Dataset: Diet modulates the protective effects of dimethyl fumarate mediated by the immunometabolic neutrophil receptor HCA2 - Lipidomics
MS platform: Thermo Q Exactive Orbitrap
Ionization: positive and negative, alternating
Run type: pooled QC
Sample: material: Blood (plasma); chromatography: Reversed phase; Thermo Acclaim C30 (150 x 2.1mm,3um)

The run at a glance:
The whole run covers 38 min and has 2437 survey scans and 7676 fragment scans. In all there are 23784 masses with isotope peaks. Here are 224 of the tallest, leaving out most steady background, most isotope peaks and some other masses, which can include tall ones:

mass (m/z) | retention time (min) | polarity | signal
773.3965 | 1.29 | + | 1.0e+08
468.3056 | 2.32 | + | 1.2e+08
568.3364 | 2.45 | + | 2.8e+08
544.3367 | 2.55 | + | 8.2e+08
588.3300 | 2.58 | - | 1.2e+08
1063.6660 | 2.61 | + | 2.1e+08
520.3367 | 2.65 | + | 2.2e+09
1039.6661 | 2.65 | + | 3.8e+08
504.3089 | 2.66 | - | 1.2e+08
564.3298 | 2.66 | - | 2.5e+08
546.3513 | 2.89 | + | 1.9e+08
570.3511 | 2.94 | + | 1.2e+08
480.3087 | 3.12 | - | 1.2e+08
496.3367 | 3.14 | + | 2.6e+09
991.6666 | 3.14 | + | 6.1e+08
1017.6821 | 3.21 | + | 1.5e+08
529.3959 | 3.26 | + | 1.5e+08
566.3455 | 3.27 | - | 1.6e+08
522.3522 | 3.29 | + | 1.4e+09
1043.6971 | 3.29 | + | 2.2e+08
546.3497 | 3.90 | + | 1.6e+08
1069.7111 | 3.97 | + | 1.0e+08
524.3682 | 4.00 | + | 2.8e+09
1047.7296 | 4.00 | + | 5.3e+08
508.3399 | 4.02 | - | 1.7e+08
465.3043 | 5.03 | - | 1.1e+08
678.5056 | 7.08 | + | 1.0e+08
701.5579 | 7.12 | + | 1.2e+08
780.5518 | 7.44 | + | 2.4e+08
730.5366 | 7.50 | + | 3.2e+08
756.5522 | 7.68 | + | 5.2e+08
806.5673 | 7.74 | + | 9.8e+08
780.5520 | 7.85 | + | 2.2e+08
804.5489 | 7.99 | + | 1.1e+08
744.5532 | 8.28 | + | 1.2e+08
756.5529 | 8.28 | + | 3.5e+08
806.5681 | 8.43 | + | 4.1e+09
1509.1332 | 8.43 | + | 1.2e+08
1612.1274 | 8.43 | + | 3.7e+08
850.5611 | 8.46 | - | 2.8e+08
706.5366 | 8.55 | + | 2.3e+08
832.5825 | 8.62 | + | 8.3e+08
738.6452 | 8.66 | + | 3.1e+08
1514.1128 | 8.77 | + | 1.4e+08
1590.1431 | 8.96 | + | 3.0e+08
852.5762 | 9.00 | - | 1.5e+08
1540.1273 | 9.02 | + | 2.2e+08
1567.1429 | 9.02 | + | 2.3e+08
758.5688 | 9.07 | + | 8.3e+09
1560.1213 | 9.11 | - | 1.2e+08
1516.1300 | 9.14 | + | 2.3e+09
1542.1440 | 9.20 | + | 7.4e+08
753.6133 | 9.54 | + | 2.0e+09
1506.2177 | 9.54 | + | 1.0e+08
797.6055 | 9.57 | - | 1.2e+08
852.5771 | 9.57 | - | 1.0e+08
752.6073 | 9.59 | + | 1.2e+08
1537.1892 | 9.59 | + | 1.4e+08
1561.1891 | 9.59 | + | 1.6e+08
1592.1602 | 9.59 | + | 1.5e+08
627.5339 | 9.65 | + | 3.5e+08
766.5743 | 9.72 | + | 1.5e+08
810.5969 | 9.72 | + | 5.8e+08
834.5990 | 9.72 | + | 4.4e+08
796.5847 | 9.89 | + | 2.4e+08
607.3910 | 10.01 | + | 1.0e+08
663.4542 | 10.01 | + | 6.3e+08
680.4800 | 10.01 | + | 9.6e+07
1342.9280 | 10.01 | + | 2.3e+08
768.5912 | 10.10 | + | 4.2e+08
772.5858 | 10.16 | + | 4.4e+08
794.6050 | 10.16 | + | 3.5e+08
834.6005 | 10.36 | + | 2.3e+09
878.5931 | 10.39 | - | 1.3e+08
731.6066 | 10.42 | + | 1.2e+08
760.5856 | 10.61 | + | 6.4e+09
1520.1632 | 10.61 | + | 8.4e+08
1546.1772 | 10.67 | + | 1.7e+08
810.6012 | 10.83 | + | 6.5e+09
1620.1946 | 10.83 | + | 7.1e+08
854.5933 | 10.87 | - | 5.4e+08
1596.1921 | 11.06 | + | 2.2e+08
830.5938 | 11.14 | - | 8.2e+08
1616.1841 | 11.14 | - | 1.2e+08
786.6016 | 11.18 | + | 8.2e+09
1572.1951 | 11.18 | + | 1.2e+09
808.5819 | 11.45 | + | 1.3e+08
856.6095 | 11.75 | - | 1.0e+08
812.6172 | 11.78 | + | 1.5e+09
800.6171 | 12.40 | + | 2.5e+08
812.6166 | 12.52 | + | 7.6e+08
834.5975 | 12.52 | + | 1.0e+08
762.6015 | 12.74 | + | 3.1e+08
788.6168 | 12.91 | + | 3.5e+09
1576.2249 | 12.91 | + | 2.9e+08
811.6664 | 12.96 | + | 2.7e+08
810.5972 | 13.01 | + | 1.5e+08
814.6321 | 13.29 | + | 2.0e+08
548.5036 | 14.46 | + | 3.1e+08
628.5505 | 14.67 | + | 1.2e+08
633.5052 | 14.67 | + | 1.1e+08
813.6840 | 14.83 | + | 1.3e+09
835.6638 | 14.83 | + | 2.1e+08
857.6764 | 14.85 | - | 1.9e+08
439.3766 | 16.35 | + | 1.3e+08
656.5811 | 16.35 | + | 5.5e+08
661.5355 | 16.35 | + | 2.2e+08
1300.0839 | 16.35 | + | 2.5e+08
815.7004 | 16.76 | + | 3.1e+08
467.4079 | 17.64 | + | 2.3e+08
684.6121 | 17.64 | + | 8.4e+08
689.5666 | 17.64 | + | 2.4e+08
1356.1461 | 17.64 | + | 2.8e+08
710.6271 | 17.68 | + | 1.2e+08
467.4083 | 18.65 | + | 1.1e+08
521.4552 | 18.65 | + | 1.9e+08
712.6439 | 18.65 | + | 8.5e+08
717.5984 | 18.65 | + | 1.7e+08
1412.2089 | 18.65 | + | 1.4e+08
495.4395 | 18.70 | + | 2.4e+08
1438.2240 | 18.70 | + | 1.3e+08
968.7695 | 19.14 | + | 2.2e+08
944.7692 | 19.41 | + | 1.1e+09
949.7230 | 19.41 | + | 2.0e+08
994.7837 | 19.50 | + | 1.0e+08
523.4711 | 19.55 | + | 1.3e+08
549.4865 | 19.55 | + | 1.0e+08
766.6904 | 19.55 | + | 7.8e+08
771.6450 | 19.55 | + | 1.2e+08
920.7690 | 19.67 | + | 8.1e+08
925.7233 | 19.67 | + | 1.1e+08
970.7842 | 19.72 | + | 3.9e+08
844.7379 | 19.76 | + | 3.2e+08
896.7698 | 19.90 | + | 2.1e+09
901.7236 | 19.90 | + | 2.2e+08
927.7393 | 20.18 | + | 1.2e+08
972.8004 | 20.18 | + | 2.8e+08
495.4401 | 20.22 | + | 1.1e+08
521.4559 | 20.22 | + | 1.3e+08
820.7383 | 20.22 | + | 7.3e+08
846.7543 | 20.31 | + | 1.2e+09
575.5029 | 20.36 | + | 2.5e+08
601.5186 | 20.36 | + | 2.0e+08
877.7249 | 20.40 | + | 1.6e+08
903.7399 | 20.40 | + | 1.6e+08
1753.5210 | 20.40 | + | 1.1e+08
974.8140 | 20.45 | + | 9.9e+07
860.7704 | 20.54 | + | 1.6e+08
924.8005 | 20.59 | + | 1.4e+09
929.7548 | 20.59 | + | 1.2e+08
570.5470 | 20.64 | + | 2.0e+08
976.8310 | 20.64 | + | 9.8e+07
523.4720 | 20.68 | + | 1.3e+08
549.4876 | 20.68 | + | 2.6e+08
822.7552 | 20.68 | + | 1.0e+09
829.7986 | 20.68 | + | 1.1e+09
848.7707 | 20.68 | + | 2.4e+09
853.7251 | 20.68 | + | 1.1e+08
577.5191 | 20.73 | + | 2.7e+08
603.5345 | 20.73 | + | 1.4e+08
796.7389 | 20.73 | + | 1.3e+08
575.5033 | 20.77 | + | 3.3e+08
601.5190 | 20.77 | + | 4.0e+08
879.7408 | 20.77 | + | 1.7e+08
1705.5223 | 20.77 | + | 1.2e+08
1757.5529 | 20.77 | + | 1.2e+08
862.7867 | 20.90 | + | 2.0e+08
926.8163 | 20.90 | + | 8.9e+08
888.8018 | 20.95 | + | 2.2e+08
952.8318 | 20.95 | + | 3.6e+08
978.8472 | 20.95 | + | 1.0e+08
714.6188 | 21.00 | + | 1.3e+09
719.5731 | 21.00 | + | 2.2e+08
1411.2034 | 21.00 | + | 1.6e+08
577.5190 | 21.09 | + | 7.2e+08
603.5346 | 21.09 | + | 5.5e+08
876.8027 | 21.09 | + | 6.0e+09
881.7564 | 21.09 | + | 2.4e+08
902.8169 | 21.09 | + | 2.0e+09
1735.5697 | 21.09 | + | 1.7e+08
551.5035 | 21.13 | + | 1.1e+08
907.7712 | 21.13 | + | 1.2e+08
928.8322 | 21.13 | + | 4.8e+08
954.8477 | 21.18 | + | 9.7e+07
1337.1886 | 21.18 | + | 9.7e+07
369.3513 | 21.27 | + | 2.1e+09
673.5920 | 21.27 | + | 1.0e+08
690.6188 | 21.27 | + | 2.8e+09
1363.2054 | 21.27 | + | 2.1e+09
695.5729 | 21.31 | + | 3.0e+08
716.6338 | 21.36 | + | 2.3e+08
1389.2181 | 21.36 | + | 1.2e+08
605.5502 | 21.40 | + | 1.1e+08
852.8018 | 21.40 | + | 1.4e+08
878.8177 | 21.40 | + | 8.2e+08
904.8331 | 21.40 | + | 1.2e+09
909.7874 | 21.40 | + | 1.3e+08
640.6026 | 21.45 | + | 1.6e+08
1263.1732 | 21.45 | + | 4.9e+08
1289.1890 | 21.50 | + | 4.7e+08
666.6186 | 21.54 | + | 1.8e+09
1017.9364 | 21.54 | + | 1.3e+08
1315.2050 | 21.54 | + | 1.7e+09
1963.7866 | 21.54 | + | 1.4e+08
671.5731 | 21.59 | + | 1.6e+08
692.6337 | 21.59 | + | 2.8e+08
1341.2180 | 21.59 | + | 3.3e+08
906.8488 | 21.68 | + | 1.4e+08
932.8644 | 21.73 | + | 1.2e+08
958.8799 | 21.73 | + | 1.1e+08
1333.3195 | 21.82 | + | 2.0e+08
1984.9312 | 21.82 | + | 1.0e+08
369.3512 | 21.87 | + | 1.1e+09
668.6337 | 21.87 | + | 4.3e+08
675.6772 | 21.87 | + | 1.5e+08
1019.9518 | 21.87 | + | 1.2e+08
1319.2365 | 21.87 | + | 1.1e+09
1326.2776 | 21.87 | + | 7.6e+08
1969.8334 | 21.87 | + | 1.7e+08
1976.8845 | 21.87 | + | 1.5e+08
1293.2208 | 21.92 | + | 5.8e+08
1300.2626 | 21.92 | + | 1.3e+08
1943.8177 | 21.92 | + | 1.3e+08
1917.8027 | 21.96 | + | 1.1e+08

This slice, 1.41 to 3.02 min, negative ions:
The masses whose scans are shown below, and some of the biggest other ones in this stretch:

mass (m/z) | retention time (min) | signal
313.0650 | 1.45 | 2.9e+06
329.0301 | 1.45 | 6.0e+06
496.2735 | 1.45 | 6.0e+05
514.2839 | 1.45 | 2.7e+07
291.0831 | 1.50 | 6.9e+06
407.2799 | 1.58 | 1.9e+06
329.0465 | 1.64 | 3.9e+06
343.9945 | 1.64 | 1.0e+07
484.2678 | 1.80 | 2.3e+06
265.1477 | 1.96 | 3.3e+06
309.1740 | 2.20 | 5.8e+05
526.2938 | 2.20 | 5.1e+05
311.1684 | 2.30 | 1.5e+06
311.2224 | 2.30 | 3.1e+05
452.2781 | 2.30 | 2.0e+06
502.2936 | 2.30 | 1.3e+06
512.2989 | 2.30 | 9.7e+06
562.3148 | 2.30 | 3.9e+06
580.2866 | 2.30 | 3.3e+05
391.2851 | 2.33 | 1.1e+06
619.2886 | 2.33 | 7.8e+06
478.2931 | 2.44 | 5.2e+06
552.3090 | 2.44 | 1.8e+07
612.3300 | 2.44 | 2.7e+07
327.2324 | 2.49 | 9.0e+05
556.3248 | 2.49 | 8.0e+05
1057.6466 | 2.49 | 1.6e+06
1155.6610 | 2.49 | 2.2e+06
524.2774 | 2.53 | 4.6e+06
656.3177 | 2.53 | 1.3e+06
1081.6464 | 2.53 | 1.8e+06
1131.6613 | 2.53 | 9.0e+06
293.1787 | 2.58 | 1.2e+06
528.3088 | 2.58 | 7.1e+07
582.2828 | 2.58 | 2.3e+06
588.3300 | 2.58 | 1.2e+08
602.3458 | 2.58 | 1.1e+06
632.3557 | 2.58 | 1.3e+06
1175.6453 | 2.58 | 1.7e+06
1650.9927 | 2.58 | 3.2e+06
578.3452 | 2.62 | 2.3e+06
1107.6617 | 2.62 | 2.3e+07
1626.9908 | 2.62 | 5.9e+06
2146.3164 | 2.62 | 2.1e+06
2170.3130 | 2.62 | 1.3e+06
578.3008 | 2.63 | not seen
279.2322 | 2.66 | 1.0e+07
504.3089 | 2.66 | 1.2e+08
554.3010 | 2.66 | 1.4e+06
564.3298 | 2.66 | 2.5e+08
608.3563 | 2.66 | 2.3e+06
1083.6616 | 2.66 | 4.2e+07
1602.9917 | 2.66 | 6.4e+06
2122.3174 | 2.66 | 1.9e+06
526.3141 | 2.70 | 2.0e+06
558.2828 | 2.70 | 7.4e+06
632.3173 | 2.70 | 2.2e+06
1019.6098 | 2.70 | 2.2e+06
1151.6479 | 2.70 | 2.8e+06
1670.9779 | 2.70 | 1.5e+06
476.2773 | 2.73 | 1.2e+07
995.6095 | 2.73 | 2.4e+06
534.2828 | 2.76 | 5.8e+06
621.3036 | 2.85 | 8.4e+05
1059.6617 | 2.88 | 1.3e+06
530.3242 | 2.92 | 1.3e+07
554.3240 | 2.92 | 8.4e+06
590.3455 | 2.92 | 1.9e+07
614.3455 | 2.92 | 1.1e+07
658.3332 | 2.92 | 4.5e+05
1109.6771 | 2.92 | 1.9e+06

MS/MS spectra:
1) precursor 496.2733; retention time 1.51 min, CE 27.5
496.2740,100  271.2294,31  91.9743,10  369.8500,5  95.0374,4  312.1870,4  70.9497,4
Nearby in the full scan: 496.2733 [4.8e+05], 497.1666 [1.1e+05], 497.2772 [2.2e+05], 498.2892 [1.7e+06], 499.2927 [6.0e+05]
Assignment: Candidate ion formulas, none certain: C26H42NO6S-, score 0.15. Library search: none.

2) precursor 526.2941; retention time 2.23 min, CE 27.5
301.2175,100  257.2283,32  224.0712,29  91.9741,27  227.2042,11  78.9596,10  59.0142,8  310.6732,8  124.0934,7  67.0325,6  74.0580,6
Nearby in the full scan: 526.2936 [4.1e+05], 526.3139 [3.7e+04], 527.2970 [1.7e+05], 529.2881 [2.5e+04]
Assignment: The ion is C27H45NO7P-. Estimated probability 0.97. Class: Glycerophospholipids. This scan alone may not settle the call.
Annotated peaks: 301.2175 = C20H29O2-; 257.2283 = C19H29-; 227.2042 = C14H27O2-; 78.9596 = O3P-; 59.0142 = C2H3O2-

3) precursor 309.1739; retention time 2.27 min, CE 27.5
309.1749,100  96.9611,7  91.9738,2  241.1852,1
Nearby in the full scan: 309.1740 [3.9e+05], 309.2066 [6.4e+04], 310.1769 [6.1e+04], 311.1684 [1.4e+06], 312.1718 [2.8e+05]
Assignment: Ion C14H29O5S-, likely [M-H]- of C14H30O5S; structure open. Estimated probability 0.83. Class: Organic sulfuric acids and derivatives. This scan alone may not settle the call.
Structure candidates for C14H30O5S [M-H]-, most likely first: C12-ae1s (tentative), CCCCCCCCCCCCOCCOS(=O)(=O)O (0.08); O=S(=O)(O)OCCCCCCCCCCCCCCO (in silico) (0.08); 2-hydroxytetradecyl hydrogen sulfate, CCCCCCCCCCCCC(O)COS(=O)(=O)O (0.07); none of these (0.77)
Annotated peaks: 309.1749 = C14H29O5S- precursor; 96.9611 = HO4S-

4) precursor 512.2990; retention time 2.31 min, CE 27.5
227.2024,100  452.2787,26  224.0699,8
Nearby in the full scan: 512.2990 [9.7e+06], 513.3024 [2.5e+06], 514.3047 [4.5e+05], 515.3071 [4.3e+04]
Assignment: Tentatively the lipid LPC 14:0 (C22H46NO7P, [M+HCOO]-). Estimated probability 0.67.
Annotated peaks: 452.2787 = C21H43NO7P-; 227.2024 = C14H27O2-; 224.0699 = C7H15NO5P-

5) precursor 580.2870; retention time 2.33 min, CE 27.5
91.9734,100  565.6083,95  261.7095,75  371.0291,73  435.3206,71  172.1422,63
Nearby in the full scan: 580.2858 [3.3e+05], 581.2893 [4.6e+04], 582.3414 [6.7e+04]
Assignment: Comes out with scan 4, and the two masses fit one molecule, C22H46NO7P, as [M+HCOO]- there and [M+HCOO+HCOONa]- here. That would make the ion C24H48NNaO11P-.

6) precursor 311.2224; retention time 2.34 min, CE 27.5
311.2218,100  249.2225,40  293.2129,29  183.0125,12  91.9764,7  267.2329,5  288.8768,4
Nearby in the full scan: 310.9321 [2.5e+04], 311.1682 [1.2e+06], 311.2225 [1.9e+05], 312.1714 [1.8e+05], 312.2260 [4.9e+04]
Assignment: Probably FA 18:2;O2, C18H32O4, as [M-H]-. Estimated probability 0.78. The spectrum may be mixed.
Annotated peaks: 311.2218 = C18H31O4- precursor; 293.2129 = C18H29O3-; 267.2329 = C17H31O2-; 249.2225 = C17H29O-

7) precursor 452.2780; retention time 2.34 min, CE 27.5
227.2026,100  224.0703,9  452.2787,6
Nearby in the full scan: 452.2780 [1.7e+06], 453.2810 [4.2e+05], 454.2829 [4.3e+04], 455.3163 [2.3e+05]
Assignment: Appears at about the same time as scan 4, which has this ion among its fragments, so it may be a piece formed before the scan. Without that clue: Ion C21H43NO7P-, likely [M-H]- of C21H44NO7P; structure open. Estimated probability 0.98. Class: Glycerophospholipids.
Annotated peaks: 452.2787 = C21H43NO7P- precursor; 227.2026 = C14H27O2-; 224.0703 = C7H15NO5P-

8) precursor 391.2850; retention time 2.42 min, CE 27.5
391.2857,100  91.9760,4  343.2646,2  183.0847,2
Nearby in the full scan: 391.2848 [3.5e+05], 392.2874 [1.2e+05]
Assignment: Ion C24H39O4-, likely [M-H]- of C24H40O4; structure open.

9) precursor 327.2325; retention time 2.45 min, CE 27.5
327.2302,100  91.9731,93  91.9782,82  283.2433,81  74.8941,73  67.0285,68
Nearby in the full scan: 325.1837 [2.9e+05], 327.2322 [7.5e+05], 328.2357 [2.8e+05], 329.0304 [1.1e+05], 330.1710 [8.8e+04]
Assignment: Ion formula probably C22H31O2-.

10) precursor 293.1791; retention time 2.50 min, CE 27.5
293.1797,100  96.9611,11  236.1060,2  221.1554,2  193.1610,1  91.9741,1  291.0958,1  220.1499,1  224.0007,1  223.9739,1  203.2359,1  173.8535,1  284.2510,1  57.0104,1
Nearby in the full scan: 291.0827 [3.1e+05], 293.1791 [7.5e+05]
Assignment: Ion C14H29O4S-, likely [M-H]- of C14H30O4S; structure open. Estimated probability 0.76.
Structure candidates for C14H30O4S [M-H]-, most likely first: Myristyl sulfate, CCCCCCCCCCCCCCOS(=O)(=O)O (0.13); sodium-tetradecyl-sulfate, CCCCC(CC)CCC(CC(C)C)OS(=O)(=O)O (0.13); none of these (0.74)
Annotated peaks: 293.1797 = C14H29O4S- precursor; 221.1554 = C14H21O2-; 193.1610 = C13H21O-; 96.9611 = HO4S-

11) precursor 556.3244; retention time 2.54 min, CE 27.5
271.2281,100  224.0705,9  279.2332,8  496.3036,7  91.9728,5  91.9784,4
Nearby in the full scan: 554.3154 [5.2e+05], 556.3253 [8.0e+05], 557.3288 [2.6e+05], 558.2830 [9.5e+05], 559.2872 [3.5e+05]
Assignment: Tentatively the lipid LPC 16:0;O (C24H50NO8P, [M+HCOO]-). Estimated probability 0.80.
Annotated peaks: 496.3036 = C23H47NO8P-; 279.2332 = C18H31O2-; 271.2281 = C16H31O3-

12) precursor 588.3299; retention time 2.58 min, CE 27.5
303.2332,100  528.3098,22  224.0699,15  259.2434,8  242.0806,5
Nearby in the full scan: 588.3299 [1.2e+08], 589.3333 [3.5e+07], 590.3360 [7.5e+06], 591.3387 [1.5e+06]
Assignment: LPC 20:4, C28H50NO7P, [M+HCOO]-; lysophosphatidylcholine by its class-specific fragments. Double-bond position and branching are not determined.
Annotated peaks: 528.3098 = C27H47NO7P-; 303.2332 = C20H31O2-; 259.2434 = C19H31-; 242.0806 = C7H17NO6P-; 224.0699 = C7H15NO5P-

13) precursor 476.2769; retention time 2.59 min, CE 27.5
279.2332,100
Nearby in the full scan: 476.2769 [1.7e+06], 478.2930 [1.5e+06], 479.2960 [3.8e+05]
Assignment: Ion C23H43NO7P-, likely [M-H]- of C23H44NO7P; structure open. Estimated probability 1.00. Class: Glycerophospholipids.
Annotated peaks: 279.2332 = C18H31O2-

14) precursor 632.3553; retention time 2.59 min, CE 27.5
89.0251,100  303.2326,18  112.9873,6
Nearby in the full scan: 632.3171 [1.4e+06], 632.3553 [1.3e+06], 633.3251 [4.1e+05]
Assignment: Ion formula probably C31H55NO10P-. Another ion of the same compound would help confirm this. Estimated probability 0.61. The spectrum may be mixed.
Annotated peaks: 303.2326 = C20H31O2-; 112.9873 = C4HO4-; 89.0251 = C3H5O3-

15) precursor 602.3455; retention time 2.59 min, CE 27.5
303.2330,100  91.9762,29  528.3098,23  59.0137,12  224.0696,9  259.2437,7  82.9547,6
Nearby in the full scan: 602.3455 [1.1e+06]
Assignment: Probably LPC 20:4, C28H50NO7P, as [M+CH3COO]-. Estimated probability 0.78.
Annotated peaks: 528.3098 = C27H47NO7P-; 303.2330 = C20H31O2-; 259.2437 = C19H31-; 224.0696 = C7H15NO5P-; 59.0137 = C2H3O2-

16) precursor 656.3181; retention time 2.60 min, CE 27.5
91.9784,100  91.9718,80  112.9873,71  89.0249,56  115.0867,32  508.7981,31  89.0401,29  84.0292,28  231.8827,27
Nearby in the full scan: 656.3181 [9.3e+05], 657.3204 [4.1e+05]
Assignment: Comes out with scan 12, and the two masses fit one molecule, C28H50NO7P, as [M+HCOO]- there and [M+HCOO+HCOONa]- here. So this ion is probably C30H52NNaO11P-.

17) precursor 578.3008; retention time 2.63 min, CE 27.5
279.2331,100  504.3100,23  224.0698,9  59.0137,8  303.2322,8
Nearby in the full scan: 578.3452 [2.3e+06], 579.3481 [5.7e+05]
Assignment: Fragments with one fitting formula: 59.0137 C2H3O2-. Candidate ion formulas, none certain: C27H48NO10S-, score 0.32. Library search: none.

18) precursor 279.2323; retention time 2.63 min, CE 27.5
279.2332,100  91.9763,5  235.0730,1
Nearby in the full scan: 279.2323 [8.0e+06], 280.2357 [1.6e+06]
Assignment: The ion is C18H31O2-. Possibly formed in the source.

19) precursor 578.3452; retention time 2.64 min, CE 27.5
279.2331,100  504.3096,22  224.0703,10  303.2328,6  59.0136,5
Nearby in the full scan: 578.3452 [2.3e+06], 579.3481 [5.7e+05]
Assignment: Probably LPC 18:2, C26H50NO7P, as [M+CH3COO]-. Estimated probability 0.86.
Annotated peaks: 504.3096 = C25H47NO7P-; 303.2328 = C20H31O2-; 279.2331 = C18H31O2-; 224.0703 = C7H15NO5P-; 59.0136 = C2H3O2-

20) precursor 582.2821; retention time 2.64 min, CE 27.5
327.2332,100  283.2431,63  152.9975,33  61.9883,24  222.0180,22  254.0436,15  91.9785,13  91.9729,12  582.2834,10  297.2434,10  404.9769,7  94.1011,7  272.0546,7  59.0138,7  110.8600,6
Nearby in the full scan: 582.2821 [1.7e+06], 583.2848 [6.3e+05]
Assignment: Ion formula probably C29H45NO9P-. Estimated probability 0.61.
Annotated peaks: 582.2834 = C29H45NO9P- precursor; 297.2434 = C18H33O3-; 283.2431 = C21H31-; 272.0546 = C7H15NO8P-; 254.0436 = C7H13NO7P-; 222.0180 = C6H9NO6P-; 152.9975 = C3H6O5P-; 59.0138 = C2H3O2-

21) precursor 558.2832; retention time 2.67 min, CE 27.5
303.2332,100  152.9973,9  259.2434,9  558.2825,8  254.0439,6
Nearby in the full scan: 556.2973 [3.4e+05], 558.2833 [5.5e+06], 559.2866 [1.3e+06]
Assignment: Ion C27H45NO9P-, likely [M-H]- of C27H46NO9P; structure open. Estimated probability 0.72. Class: Glycerophospholipids.
Structure candidates for C27H46NO9P [M-H]-, most likely first: CCCCCC=CCC=CCC=CCC=CCCCC(=O)OCC(O)COP(=O)(O)OCC(N)C(=O)OC (in silico) (0.08); CCCCCC=CCC=CCC=CCC=CCCCC(=O)OC(CO)COP(=O)(O)OCC(N)C(=O)OC (in silico) (0.07); none of these (0.85)
Annotated peaks: 558.2825 = C27H45NO9P- precursor; 303.2332 = C20H31O2-; 259.2434 = C19H31-; 254.0439 = C7H13NO7P-; 152.9973 = C3H6O5P-

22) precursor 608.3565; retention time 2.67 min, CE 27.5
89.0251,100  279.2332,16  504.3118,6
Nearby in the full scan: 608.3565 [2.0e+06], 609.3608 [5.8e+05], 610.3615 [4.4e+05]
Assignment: Candidate ion formulas, none certain: C29H55NO10P-, score 0.62; C36H50NO7-, score 0.09. If right, neutral C29H56NO10P, [M-H]-. Assuming C29H55NO10P-: fragments: 504.3118 C25H47NO7P-, 279.2332 C18H31O2-, 89.0251 C3H5O3-. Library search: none.

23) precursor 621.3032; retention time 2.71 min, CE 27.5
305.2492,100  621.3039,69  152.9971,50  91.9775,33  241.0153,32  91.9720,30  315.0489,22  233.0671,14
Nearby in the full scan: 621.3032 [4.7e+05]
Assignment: Level 3: LPI 20:3 | C29H51O12P | [M-H]-.
Annotated peaks: 621.3039 = C29H50O12P- precursor; 305.2492 = C20H33O2-; 233.0671 = C9H13O7-; 152.9971 = C3H6O5P-

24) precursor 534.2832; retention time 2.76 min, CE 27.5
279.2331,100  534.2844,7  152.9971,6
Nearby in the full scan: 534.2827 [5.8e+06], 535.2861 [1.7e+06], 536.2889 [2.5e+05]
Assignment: Ion C25H45NO9P-, likely [M-H]- of C25H46NO9P; structure open. Estimated probability 0.83.
Structure candidates for C25H46NO9P [M-H]-, most likely first: CCCCCC=CCC=CCCCCCCCC(=O)OCC(O)COP(=O)(O)OCC(N)C(=O)OC (in silico) (0.14); CCCCCC=CCC=CCCCCCCCC(=O)OC(CO)COP(=O)(O)OCC(N)C(=O)OC (in silico) (0.04); none of these (0.82)
Annotated peaks: 534.2844 = C25H45NO9P- precursor; 279.2331 = C18H31O2-; 152.9971 = C3H6O5P-

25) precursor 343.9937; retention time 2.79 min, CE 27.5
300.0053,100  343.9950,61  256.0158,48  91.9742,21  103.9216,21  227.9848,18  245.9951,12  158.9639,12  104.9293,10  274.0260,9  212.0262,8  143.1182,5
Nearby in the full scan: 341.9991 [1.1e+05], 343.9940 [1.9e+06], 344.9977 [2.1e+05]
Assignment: Precursor loses CO2 to 300.0053. Formula: undetermined. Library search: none.

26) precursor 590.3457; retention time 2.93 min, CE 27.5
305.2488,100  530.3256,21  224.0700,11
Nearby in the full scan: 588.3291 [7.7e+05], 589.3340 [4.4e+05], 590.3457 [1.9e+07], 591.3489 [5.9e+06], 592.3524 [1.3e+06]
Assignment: Level 3: LPC 20:3 | C28H52NO7P | [M+HCOO]-.
Annotated peaks: 530.3256 = C27H49NO7P-; 305.2488 = C20H33O2-; 224.0700 = C7H15NO5P-

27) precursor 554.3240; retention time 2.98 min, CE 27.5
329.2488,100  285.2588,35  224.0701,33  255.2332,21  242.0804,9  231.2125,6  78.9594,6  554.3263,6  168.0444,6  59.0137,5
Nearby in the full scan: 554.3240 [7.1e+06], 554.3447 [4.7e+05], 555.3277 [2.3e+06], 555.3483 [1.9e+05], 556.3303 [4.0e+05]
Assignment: The ion is C29H49NO7P-. Estimated probability 0.92. Class: Glycerophospholipids.
Annotated peaks: 554.3263 = C29H49NO7P- precursor; 329.2488 = C22H33O2-; 285.2588 = C21H33-; 255.2332 = C16H31O2-; 242.0804 = C7H17NO6P-; 231.2125 = C17H27-; 224.0701 = C7H15NO5P-; 168.0444 = C4H11NO4P-; 78.9594 = O3P-; 59.0137 = C2H3O2-

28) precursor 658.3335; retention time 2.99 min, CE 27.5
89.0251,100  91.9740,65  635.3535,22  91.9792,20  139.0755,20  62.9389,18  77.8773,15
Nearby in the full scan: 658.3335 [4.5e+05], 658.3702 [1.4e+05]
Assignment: Elutes with scan 26, and the two masses fit one molecule, C28H52NO7P, as [M+HCOO]- there and [M+HCOO+HCOONa]- here. The ion is then C30H54NNaO11P-.
Annotated peaks: 139.0755 = C6H12NaO2-; 89.0251 = C3H5O3-

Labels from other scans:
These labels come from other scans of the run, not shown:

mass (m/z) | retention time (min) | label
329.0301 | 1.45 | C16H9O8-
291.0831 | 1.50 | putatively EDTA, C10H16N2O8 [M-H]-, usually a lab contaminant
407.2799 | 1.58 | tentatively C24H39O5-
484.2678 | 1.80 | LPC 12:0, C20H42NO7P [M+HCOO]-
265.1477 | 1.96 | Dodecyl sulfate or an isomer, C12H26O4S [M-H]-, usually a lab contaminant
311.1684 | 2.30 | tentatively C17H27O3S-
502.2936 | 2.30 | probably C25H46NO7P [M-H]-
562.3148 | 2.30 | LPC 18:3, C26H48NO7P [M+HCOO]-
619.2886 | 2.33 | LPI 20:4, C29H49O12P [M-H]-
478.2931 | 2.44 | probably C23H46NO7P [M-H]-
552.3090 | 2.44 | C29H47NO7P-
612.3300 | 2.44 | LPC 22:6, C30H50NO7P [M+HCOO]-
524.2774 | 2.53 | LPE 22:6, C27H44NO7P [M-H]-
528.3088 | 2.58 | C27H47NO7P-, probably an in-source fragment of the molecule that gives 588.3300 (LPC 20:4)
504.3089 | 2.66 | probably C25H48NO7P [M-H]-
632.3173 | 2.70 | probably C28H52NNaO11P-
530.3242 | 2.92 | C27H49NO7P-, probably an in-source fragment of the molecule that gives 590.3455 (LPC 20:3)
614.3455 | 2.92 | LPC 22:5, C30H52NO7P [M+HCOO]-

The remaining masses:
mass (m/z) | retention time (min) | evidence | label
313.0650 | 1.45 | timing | probably [M+Na-2H]- of the molecule that gives 291.0831 (putatively EDTA), usually a lab contaminant
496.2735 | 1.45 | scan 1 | not assigned
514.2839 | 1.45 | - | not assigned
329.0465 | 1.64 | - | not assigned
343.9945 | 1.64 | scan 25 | not assigned
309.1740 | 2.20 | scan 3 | probably C14H30O5S [M-H]-
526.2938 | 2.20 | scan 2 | probably C27H45NO7P-
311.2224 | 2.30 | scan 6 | likely FA 18:2;O2, C18H32O4 [M-H]- (the spectrum may be mixed)
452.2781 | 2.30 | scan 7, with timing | C21H43NO7P-, probably an in-source fragment of the molecule that gives 512.2989 (tentatively LPC 14:0)
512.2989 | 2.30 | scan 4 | tentatively LPC 14:0, C22H46NO7P [M+HCOO]-
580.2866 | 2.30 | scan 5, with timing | probably [M+HCOO+HCOONa]- of the molecule that gives 512.2989 (tentatively LPC 14:0)
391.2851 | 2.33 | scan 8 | probably C24H40O4 [M-H]-
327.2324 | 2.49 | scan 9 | tentatively C22H31O2-
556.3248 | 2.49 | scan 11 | tentatively LPC 16:0;O, C24H50NO8P [M+HCOO]-
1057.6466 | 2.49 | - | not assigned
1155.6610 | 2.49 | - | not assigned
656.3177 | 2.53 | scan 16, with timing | probably [M+HCOO+HCOONa]- of the molecule that gives 588.3300 (LPC 20:4)
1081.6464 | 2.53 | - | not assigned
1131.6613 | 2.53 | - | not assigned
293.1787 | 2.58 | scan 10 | probably C14H30O4S [M-H]-
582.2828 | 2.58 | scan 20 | tentatively C29H45NO9P-
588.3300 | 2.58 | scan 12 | LPC 20:4, C28H50NO7P [M+HCOO]-
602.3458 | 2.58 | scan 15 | likely LPC 20:4, C28H50NO7P [M+CH3COO]-
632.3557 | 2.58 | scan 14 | tentatively C31H55NO10P- (the spectrum may be mixed)
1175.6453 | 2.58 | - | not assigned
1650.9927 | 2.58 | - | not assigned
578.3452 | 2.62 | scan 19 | likely LPC 18:2, C26H50NO7P [M+CH3COO]-
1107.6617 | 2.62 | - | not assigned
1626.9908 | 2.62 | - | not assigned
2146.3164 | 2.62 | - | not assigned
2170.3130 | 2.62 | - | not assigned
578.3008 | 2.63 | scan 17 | not assigned
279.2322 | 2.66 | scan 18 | probably C18H31O2-
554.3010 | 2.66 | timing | probably [M+Cl]- of the molecule that gives 578.3452 (likely LPC 18:2)
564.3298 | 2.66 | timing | probably [M+HCOO]- of the molecule that gives 578.3452 (likely LPC 18:2)
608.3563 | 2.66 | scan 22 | not assigned
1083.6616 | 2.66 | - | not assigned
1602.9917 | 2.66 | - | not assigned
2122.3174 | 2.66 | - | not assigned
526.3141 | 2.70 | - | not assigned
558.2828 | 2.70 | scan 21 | probably C27H46NO9P [M-H]-
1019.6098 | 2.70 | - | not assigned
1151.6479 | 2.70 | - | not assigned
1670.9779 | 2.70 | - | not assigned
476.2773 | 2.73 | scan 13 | probably C23H44NO7P [M-H]-
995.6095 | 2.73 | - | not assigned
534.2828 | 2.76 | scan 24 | probably C25H46NO9P [M-H]-
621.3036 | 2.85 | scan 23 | LPI 20:3, C29H51O12P [M-H]-
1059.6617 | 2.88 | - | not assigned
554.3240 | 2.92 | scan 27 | C29H49NO7P-
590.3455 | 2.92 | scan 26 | LPC 20:3, C28H52NO7P [M+HCOO]-
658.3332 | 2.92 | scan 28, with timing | probably [M+HCOO+HCOONa]- of the molecule that gives 590.3455 (LPC 20:3)
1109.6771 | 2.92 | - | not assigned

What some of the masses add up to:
- At 1.50 min, 2 masses probably come from one molecule, putatively EDTA (C10H16N2O8), usually a lab contaminant: 291.0831 [M-H]- and 313.0650 [M+Na-2H]-.
- At 2.30 min, 3 masses probably come from one molecule, tentatively LPC 14:0 (C22H46NO7P): 512.2989 [M+HCOO]-, 580.2866 [M+HCOO+HCOONa]- and 452.2781 fragment.
- At 2.58 min, 3 masses probably come from one molecule, LPC 20:4 (C28H50NO7P): 588.3300 [M+HCOO]-, 656.3177 [M+HCOO+HCOONa]- and 528.3088 fragment.
- At 2.62 min, 3 masses probably come from one molecule, likely LPC 18:2 (C26H50NO7P): 578.3452 [M+CH3COO]-, 564.3298 [M+HCOO]- and 554.3010 [M+Cl]-.
- At 2.92 min, 3 masses probably come from one molecule, LPC 20:3 (C28H52NO7P): 590.3455 [M+HCOO]-, 658.3332 [M+HCOO+HCOONa]- and 530.3242 fragment.